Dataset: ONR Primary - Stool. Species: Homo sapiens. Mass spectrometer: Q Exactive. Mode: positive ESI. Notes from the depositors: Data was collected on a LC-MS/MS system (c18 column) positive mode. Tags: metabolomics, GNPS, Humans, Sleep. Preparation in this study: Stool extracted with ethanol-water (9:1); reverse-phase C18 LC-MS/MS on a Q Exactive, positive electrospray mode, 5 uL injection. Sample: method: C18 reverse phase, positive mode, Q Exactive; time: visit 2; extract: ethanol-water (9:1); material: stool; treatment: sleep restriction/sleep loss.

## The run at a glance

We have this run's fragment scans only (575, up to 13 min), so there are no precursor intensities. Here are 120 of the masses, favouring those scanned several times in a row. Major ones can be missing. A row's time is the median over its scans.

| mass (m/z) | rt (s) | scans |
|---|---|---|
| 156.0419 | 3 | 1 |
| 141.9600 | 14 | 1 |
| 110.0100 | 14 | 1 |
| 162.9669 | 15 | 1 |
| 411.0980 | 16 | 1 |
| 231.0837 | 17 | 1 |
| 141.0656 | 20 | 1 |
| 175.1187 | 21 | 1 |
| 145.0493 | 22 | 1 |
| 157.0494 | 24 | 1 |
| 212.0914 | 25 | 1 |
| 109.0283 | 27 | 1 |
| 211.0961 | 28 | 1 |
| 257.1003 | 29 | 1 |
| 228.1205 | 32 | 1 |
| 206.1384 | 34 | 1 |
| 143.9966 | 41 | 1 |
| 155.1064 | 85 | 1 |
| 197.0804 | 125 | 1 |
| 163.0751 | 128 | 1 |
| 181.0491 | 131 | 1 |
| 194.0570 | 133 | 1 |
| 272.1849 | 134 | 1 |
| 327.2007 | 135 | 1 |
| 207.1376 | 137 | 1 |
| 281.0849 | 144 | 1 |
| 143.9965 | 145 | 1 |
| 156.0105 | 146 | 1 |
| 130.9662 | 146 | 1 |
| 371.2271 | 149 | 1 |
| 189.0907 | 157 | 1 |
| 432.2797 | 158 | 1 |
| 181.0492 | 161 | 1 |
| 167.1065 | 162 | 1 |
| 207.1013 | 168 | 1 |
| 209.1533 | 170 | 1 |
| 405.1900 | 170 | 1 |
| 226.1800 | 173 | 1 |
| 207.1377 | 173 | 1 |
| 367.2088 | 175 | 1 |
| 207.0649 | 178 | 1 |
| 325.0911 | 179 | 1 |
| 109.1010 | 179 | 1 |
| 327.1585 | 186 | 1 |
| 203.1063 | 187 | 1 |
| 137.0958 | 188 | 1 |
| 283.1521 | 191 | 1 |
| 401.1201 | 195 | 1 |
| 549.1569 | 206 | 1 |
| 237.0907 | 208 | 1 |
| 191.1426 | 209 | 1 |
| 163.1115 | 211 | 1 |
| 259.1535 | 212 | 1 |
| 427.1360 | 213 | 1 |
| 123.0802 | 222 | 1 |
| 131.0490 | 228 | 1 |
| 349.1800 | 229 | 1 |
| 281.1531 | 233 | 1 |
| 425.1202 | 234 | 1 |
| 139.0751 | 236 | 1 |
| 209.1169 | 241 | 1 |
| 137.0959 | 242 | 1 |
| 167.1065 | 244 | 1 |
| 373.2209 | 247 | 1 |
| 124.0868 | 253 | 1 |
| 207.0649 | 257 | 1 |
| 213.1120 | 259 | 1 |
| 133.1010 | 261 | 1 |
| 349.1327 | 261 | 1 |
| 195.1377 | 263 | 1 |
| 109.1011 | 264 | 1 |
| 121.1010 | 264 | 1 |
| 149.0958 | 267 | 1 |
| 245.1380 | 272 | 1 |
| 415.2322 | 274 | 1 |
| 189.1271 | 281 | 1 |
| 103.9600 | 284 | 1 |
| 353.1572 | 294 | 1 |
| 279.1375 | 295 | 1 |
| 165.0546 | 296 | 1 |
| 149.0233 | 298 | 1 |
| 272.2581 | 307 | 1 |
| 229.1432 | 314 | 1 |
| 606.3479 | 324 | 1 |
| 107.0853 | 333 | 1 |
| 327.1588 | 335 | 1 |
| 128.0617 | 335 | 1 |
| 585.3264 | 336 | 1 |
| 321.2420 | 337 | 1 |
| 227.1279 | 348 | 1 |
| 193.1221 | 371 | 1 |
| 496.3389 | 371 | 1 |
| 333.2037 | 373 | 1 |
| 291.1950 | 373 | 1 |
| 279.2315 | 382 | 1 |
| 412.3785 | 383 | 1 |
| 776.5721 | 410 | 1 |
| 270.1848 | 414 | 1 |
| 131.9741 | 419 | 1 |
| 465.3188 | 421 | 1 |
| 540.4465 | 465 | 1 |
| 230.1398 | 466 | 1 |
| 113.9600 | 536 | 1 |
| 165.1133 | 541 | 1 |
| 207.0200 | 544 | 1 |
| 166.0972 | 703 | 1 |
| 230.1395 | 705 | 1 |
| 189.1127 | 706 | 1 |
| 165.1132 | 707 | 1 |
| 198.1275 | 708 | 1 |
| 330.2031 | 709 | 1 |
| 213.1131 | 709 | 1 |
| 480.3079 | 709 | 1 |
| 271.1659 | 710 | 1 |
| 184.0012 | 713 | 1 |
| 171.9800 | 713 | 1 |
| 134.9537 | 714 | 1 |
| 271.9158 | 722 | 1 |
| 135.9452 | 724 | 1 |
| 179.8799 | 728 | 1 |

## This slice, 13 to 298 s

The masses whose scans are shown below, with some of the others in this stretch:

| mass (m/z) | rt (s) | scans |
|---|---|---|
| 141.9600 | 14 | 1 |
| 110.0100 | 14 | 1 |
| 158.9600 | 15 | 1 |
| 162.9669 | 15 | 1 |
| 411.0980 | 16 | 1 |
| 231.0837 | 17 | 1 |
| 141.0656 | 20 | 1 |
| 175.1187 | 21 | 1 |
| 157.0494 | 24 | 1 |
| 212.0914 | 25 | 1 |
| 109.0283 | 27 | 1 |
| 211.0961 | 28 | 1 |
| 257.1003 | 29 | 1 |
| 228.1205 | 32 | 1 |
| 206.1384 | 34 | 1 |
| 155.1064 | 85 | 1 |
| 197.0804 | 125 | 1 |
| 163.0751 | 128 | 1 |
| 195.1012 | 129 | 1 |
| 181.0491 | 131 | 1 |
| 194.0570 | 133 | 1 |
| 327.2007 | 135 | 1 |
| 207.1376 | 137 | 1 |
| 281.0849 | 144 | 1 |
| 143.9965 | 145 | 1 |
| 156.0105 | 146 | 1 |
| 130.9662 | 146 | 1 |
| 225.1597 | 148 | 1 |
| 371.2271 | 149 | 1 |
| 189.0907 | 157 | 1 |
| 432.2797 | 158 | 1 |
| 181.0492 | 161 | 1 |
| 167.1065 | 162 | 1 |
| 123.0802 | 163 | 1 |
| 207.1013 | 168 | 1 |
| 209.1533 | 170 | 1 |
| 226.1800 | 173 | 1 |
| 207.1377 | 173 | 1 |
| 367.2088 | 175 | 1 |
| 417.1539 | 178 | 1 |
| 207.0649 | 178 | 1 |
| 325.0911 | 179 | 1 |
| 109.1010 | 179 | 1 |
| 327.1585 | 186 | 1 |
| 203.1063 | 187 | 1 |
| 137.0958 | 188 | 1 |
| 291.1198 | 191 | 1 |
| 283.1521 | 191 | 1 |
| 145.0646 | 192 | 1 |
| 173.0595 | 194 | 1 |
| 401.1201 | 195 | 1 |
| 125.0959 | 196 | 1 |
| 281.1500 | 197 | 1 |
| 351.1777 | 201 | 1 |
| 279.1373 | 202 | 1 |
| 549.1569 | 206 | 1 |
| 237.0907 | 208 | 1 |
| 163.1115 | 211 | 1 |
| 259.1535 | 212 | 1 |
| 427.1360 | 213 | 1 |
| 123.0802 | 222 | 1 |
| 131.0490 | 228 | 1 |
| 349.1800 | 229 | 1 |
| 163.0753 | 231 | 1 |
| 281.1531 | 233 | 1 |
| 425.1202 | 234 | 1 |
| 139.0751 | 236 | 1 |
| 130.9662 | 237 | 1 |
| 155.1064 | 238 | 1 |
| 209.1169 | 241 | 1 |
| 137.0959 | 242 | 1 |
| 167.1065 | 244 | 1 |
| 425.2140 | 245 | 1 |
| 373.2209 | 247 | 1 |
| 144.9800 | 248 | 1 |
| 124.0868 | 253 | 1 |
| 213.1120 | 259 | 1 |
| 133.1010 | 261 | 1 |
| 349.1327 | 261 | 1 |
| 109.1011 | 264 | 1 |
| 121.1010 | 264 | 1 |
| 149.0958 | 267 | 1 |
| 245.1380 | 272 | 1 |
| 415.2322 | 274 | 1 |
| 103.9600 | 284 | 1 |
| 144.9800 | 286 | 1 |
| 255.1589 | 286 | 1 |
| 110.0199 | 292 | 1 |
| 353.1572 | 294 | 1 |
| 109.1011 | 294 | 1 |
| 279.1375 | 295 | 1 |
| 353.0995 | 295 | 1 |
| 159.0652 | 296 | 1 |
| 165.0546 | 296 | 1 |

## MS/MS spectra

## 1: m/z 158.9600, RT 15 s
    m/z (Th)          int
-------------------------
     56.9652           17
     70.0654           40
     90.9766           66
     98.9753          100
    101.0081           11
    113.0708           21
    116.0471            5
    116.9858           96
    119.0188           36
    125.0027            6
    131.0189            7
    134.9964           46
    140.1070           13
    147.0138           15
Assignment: Unassigned.

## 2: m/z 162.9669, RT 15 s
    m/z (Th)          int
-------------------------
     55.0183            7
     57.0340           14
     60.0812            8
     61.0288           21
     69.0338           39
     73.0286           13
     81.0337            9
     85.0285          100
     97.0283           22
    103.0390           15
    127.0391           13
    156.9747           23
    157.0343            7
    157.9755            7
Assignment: Reads as inorganic or metal-containing ion. A better scan would help confirm this.

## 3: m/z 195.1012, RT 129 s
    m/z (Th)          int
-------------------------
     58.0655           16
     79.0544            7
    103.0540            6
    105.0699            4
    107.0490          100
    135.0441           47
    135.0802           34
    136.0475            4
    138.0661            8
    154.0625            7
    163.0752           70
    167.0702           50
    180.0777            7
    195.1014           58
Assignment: Ion C11H15O3+, likely [M+H]+ of C11H14O3; structure open.
Structure candidates for C11H14O3 [M+H]+, most likely first:
- 2,6-Dimethoxy-4-(1-propenyl)phenol, CC=Cc1cc(OC)c(O)c(OC)c1 0.46
- COc1cc2c(c(OC)c1O)CCC2 0.07
- 2,4-dimethoxy-6-[(E)-prop-1-enyl]phenol, CC=Cc1cc(OC)cc(OC)c1O 0.03
- not listed 0.44
Assigned peaks:
- 79.0544 = C6H7+ loss of C5H8O3
- 103.0540 = C8H7+ loss of C3H8O3
- 107.0490 = C7H7O+ loss of C4H8O2
- 135.0441 = C8H7O2+ loss of C3H8O
- 135.0802 = C9H11O+ loss of C2H4O2
- 163.0752 = C10H11O2+ loss of CH4O
- 167.0702 = C9H11O3+ loss of C2H4
- 195.1014 = C11H15O3+ precursor

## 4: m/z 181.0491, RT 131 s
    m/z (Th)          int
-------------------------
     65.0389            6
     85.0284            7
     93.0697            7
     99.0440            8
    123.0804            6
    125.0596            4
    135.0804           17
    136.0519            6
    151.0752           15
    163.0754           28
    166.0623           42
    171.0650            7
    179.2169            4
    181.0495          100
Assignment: Ion formula C9H9O4+; adduct and structure open. A better scan would help confirm this.

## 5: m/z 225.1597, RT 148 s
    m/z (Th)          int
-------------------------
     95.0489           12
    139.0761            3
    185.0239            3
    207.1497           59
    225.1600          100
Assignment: Ion C12H21N2O2+, likely [M+H]+ of C12H20N2O2; structure open.
Assigned peaks:
- 95.0489 = C6H7O+ loss of C6H14N2O
- 139.0761 = C8H11O2+ loss of C4H10N2
- 207.1497 = C12H19N2O+ loss of H2O
- 225.1600 = C12H21N2O2+ precursor

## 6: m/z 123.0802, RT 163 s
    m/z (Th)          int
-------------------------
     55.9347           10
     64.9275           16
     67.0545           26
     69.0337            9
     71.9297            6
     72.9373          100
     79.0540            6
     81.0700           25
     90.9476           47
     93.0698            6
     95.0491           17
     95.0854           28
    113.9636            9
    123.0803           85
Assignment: Ion C8H11O+, likely [M+H]+ of C8H10O; structure open.

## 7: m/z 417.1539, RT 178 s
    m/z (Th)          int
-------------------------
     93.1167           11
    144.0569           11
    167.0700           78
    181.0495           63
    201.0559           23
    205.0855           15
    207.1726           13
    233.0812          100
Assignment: Ion formula probably C22H25O8+.
Assigned peaks:
- 144.0569 = C10H8O+•
- 167.0700 = C9H11O3+
- 181.0495 = C9H9O4+
- 205.0855 = C12H13O3+
- 233.0812 = C13H13O4+ loss of C9H12O4

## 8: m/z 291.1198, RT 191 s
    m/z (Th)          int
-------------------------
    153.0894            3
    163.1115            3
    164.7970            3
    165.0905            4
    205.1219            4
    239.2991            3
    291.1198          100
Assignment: Ion C14H20NaO5+, likely [M+Na]+ of C14H20O5; structure open. A better scan would help confirm this.
Assigned peaks:
- 153.0894 = C7H14NaO2+ loss of C7H6O3
- 163.1115 = C11H15O+ loss of C3H5NaO4
- 165.0905 = C10H13O2+ loss of C4H7NaO3
- 205.1219 = C13H17O2+ loss of CH3NaO3
- 291.1198 = C14H20NaO5+ precursor

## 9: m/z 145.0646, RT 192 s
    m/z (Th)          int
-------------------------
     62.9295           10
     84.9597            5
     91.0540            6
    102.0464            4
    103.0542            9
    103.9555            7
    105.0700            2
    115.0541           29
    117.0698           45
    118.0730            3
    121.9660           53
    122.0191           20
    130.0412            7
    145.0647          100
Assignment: Ion formula C10H9O+; adduct and structure open.
Assigned peaks:
- 91.0540 = C7H7+ loss of C3H2O
- 103.0542 = C8H7+ loss of C2H2O
- 115.0541 = C9H7+ loss of CH2O
- 117.0698 = C9H9+ loss of CO
- 130.0412 = C9H6O+•
- 145.0647 = C10H9O+ precursor

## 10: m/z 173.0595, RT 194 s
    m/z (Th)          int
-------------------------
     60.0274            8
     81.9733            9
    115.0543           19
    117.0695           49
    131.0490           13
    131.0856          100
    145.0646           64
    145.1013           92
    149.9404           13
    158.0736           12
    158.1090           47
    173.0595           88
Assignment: Ion formula C11H9O2+; adduct and structure open.

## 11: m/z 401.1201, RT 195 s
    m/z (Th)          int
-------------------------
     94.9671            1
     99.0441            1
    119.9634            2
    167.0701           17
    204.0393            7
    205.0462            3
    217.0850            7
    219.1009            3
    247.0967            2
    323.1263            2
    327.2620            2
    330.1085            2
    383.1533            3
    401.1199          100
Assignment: Ion formula probably C19H22NaO8+.
Structure candidates for C19H22O8 [M+Na]+, most likely first:
- COC(=O)c1ccc(OC(CO)C(O)c2ccc(O)c(OC)c2)c(OC)c1 0.08
- C=C(C)C(=O)OC1CC23OC2CC(COC3O)C2OC2C2OC(=O)C(=C)C12 0.04
- not listed 0.88
Assigned peaks:
- 99.0441 = C5H7O2+
- 167.0701 = C9H11O3+
- 204.0393 = C9H9NaO4+•
- 205.0462 = C9H10NaO4+ loss of C10H12O4
- 217.0850 = C13H13O3+ loss of C6H9NaO5
- 219.1009 = C13H15O3+ loss of C6H7NaO5
- 247.0967 = C14H15O4+ loss of C5H7NaO4
- 323.1263 = C18H20NaO4+ loss of CH2O4
- 330.1085 = C18H18O6+•
- 401.1199 = C19H22NaO8+ precursor

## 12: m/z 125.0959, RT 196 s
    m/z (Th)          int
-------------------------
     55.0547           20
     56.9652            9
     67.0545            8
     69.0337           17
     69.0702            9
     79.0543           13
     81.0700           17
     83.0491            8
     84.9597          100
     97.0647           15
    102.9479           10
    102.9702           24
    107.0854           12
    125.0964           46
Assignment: Ion C8H13O+, likely [M+H]+ of C8H12O; structure open.

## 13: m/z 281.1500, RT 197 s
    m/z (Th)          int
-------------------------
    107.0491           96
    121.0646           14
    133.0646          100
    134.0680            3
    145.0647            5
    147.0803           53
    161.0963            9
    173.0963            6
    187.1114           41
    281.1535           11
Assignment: Fragments with one fitting formula: 121.0646 C8H9O+, 107.0491 C7H7O+. Ranked ion formulas (unconfirmed): C14H21N2O4+, score 0.38; C12H26O5P+, score 0.10.

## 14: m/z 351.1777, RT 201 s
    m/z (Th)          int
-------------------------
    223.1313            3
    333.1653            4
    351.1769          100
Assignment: Ion formula probably C17H28NaO6+. A better scan would help confirm this.

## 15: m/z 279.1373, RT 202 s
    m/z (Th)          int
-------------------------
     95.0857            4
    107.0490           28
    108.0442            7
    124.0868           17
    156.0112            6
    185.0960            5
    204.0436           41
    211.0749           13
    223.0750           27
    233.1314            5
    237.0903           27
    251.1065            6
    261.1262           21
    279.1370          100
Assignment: Ion C19H19O2+, likely [M+H]+ of C19H18O2; structure open.
Structure candidates for C19H18O2 [M+H]+, most likely first:
- Oc1ccc2cc1-c1cc(ccc1O)CCC=CC=CC2 0.26
- not listed 0.74
Assigned peaks:
- 95.0857 = C7H11+ loss of C12H8O2
- 107.0490 = C7H7O+ loss of C12H12O
- 185.0960 = C13H13O+ loss of C6H6O
- 211.0749 = C14H11O2+ loss of C5H8
- 223.0750 = C15H11O2+ loss of C4H8
- 233.1314 = C18H17+ loss of CH2O2
- 237.0903 = C16H13O2+ loss of C3H6
- 251.1065 = C17H15O2+ loss of C2H4
- 261.1262 = C19H17O+ loss of H2O
- 279.1370 = C19H19O2+ precursor

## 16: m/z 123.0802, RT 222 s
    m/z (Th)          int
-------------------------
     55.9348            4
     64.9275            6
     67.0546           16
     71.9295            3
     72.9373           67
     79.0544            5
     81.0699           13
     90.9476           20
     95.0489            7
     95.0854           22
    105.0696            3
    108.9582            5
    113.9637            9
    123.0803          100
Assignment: Ion C8H11O+, likely [M+H]+ of C8H10O; structure open.

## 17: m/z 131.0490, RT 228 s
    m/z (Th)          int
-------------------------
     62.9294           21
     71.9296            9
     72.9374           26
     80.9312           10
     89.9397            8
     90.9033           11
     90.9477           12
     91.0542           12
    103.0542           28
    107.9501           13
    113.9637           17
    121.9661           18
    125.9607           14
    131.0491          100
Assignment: Ion formula probably C9H7O+.

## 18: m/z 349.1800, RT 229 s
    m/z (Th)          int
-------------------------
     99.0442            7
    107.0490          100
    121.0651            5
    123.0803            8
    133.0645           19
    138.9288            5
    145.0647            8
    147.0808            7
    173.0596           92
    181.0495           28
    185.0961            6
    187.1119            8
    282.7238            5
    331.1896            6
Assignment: Ion formula probably C23H25O3+.
Assigned peaks:
- 99.0442 = C5H7O2+
- 107.0490 = C7H7O+
- 121.0651 = C8H9O+
- 123.0803 = C8H11O+
- 133.0645 = C9H9O+
- 145.0647 = C10H9O+
- 147.0808 = C10H11O+
- 173.0596 = C11H9O2+ loss of C12H16O
- 185.0961 = C13H13O+ loss of C10H12O2
- 187.1119 = C13H15O+ loss of C10H10O2

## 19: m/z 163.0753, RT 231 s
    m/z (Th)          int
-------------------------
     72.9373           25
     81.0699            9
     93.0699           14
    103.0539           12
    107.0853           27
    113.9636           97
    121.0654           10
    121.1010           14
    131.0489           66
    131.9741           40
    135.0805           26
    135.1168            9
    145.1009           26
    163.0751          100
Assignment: Ion formula C10H11O2+; adduct and structure open.

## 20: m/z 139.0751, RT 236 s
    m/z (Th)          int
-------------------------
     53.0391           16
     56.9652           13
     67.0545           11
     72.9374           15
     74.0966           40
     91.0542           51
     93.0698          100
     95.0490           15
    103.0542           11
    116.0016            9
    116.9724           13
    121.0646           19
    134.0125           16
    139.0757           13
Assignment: Ion C8H11O2+, likely [M+H]+ of C8H10O2; structure open.
Assigned peaks:
- 53.0391 = C4H5+ loss of C4H6O2
- 67.0545 = C5H7+ loss of C3H4O2
- 91.0542 = C7H7+ loss of CH4O2
- 93.0698 = C7H9+ loss of CH2O2
- 95.0490 = C6H7O+ loss of C2H4O
- 103.0542 = C8H7+ loss of 2 H2O
- 121.0646 = C8H9O+ loss of H2O
- 139.0757 = C8H11O2+ precursor

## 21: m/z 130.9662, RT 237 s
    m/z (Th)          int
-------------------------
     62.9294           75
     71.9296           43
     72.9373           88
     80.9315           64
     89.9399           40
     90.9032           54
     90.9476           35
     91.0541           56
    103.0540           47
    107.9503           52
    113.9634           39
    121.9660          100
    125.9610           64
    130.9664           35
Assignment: Reads as inorganic or metal-containing ion.

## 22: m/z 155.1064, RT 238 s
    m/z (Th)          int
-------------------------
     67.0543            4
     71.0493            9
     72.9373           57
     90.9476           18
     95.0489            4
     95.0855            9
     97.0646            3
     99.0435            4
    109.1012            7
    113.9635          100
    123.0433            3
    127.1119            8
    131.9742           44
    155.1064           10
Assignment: Ion C9H15O2+, likely [M+H]+ of C9H14O2; structure open. Much of the strong signal is not assigned to this ion.

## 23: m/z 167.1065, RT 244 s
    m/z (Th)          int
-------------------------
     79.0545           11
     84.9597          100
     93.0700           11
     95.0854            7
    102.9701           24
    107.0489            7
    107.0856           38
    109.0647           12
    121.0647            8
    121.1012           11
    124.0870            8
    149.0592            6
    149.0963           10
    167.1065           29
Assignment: Ion C10H15O2+, likely [M+H]+ of C10H14O2; structure open.

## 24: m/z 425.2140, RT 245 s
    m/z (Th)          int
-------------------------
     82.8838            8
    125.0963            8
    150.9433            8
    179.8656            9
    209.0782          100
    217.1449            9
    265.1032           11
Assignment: Fragments with one fitting formula: 125.0963 C8H13O+.

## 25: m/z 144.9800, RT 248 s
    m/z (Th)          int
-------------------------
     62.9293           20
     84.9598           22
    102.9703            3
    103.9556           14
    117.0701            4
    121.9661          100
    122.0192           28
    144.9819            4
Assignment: Reads as inorganic or metal-containing ion.

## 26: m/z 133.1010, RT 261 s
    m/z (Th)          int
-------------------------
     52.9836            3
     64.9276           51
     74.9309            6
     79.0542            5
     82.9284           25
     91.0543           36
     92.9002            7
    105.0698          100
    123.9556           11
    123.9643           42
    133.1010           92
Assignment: Ion formula C10H13+; adduct and structure open. A better scan would help confirm this.
Assigned peaks:
- 79.0542 = C6H7+ loss of C4H6
- 91.0543 = C7H7+ loss of C3H6
- 105.0698 = C8H9+ loss of C2H4
- 133.1010 = C10H13+ precursor

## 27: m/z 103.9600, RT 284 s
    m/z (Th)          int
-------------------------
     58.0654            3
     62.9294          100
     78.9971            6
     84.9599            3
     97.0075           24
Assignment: Reads as inorganic or metal-containing ion.

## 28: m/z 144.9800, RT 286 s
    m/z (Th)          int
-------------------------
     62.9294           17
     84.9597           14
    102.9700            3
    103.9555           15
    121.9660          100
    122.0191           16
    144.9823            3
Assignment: Reads as inorganic or metal-containing ion.

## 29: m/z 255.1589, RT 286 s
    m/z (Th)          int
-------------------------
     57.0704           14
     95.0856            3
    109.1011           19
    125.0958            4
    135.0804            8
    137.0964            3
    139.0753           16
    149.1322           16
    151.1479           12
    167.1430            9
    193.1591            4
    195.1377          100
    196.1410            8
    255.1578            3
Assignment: Ion C14H23O4+, likely [M+H]+ of C14H22O4; structure open.
Assigned peaks:
- 57.0704 = C4H9+ loss of C10H14O4
- 109.1011 = C8H13+ loss of C6H10O4
- 135.0804 = C9H11O+ loss of C5H12O3
- 139.0753 = C8H11O2+ loss of C6H12O2
- 149.1322 = C11H17+ loss of C3H6O4
- 151.1479 = C11H19+ loss of C3H4O4
- 167.1430 = C11H19O+ loss of C3H4O3
- 195.1377 = C12H19O2+ loss of C2H4O2
- 255.1578 = C14H23O4+ precursor

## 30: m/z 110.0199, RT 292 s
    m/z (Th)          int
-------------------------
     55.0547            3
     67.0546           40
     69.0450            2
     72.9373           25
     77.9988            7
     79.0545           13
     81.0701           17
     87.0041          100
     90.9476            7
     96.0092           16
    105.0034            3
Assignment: Reads as inorganic or metal-containing ion. A better scan would help confirm this.

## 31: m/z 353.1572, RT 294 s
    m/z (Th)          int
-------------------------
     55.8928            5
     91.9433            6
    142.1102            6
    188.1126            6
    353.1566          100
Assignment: Ion formula probably C16H26NaO7+. A better scan would help confirm this.

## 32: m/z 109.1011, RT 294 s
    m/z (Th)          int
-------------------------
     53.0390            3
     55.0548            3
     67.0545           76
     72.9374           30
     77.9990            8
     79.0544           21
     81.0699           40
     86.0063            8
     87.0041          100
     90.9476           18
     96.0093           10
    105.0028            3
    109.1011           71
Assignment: Ion formula C8H13+; adduct and structure open. A better scan would help confirm this.

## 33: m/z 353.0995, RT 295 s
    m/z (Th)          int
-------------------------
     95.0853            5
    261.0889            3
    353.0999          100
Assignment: Ion formula probably C18H18NaO6+. A better scan would help confirm this.
Assigned peaks:
- 95.0853 = C7H11+
- 261.0889 = C16H14NaO2+ loss of C2H4O4
- 353.0999 = C18H18NaO6+ precursor

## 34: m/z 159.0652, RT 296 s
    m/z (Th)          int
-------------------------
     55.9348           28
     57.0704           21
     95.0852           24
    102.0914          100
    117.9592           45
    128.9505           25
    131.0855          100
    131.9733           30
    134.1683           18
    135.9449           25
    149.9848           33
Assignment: Reads as inorganic or metal-containing ion. A better scan would help confirm this.

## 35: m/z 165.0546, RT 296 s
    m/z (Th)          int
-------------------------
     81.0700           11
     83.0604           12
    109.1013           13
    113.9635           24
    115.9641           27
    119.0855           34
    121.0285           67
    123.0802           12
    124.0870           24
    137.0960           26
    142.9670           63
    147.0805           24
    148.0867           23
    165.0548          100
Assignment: Ion formula probably C9H9O3+. Much of the strong signal is not assigned to this ion.

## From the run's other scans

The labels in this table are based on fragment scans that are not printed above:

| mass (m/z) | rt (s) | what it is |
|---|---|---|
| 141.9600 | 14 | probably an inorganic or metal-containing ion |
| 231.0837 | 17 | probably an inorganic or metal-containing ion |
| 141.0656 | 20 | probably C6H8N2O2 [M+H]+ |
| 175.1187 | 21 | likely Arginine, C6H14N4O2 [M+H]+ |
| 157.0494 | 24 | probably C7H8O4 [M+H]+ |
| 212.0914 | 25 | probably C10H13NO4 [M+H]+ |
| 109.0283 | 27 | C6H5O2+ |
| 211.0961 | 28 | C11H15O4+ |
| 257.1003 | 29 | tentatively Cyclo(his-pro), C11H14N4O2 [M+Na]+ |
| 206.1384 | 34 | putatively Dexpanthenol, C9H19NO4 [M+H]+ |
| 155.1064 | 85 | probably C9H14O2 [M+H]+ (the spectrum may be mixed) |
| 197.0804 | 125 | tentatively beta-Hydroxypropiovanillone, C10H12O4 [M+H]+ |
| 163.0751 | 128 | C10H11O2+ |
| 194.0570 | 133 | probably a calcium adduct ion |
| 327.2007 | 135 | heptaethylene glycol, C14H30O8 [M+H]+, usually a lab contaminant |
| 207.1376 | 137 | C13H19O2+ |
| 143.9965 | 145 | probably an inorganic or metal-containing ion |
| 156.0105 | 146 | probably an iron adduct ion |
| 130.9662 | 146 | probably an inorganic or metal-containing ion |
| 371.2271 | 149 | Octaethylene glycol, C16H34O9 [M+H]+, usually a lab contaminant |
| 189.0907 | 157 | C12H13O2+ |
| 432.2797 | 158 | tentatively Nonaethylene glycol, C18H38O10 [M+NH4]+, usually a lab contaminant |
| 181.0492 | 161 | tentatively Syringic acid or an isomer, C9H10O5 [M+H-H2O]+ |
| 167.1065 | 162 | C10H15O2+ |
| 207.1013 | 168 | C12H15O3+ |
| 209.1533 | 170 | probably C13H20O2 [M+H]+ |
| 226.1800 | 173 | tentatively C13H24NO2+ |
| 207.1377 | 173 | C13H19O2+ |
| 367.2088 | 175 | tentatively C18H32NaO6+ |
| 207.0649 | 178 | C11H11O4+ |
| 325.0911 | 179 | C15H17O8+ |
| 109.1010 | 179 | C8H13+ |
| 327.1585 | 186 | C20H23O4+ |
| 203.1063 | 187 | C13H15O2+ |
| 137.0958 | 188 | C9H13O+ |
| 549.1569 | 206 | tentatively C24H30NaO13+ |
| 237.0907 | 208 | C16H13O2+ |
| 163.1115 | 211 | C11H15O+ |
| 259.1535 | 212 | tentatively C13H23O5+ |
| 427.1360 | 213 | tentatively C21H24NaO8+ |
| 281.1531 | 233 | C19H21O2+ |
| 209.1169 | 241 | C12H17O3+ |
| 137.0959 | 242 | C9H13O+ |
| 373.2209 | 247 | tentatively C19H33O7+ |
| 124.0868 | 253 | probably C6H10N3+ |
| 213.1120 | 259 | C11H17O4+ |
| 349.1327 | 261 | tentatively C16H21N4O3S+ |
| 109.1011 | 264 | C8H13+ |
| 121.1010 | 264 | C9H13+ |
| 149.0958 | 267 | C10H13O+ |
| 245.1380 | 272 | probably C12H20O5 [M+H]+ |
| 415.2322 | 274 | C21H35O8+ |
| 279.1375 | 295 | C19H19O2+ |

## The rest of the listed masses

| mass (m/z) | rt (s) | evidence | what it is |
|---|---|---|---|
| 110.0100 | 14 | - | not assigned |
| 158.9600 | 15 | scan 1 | not assigned |
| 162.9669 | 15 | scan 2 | probably an inorganic or metal-containing ion |
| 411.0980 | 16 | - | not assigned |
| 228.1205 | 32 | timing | probably [M+Na]+ of the molecule that gives 206.1384 (putatively Dexpanthenol) |
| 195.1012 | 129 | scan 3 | probably C11H14O3 [M+H]+ |
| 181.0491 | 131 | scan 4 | probably C9H9O4+ |
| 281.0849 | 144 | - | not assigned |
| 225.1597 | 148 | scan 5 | probably C12H20N2O2 [M+H]+ |
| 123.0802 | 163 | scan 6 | probably C8H10O [M+H]+ |
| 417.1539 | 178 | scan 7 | tentatively C22H25O8+ |
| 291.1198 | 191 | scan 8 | probably C14H20O5 [M+Na]+ |
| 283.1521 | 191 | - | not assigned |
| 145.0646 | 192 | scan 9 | C10H9O+ |
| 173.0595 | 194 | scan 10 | probably C11H9O2+ |
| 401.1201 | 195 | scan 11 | tentatively C19H22NaO8+ |
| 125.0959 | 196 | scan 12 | probably C8H12O [M+H]+ |
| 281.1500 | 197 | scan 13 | not assigned |
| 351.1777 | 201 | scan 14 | tentatively C17H28NaO6+ |
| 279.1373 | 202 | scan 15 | probably C19H18O2 [M+H]+ |
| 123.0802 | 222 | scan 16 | probably C8H10O [M+H]+ |
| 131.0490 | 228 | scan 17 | tentatively C9H7O+ |
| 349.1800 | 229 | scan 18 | tentatively C23H25O3+ |
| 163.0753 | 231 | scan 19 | probably C10H11O2+ |
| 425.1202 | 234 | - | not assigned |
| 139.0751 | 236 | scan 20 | probably C8H10O2 [M+H]+ |
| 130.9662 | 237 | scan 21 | probably an inorganic or metal-containing ion |
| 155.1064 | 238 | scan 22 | probably C9H14O2 [M+H]+ (the spectrum may be mixed) |
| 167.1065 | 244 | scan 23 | probably C10H14O2 [M+H]+ |
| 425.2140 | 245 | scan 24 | not assigned |
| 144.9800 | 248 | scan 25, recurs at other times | probably an inorganic or metal-containing ion (perhaps background, or a peak's tail) |
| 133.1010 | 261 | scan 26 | probably C10H13+ |
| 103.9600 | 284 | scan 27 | probably an inorganic or metal-containing ion |
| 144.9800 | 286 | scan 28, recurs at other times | probably an inorganic or metal-containing ion (perhaps background, or a peak's tail) |
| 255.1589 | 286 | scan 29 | probably C14H22O4 [M+H]+ |
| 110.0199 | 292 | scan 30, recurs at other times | probably an inorganic or metal-containing ion (perhaps background, or a peak's tail) |
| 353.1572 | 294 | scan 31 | tentatively C16H26NaO7+ |
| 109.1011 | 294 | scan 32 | probably C8H13+ |
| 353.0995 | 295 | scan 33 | tentatively C18H18NaO6+ |
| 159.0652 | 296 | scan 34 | probably an inorganic or metal-containing ion |
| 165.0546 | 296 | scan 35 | tentatively C9H9O3+ (the spectrum may be mixed) |

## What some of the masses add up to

- At 34 s, 2 masses probably come from one molecule, putatively Dexpanthenol (C9H19NO4): 206.1384 [M+H]+ and 228.1205 [M+Na]+.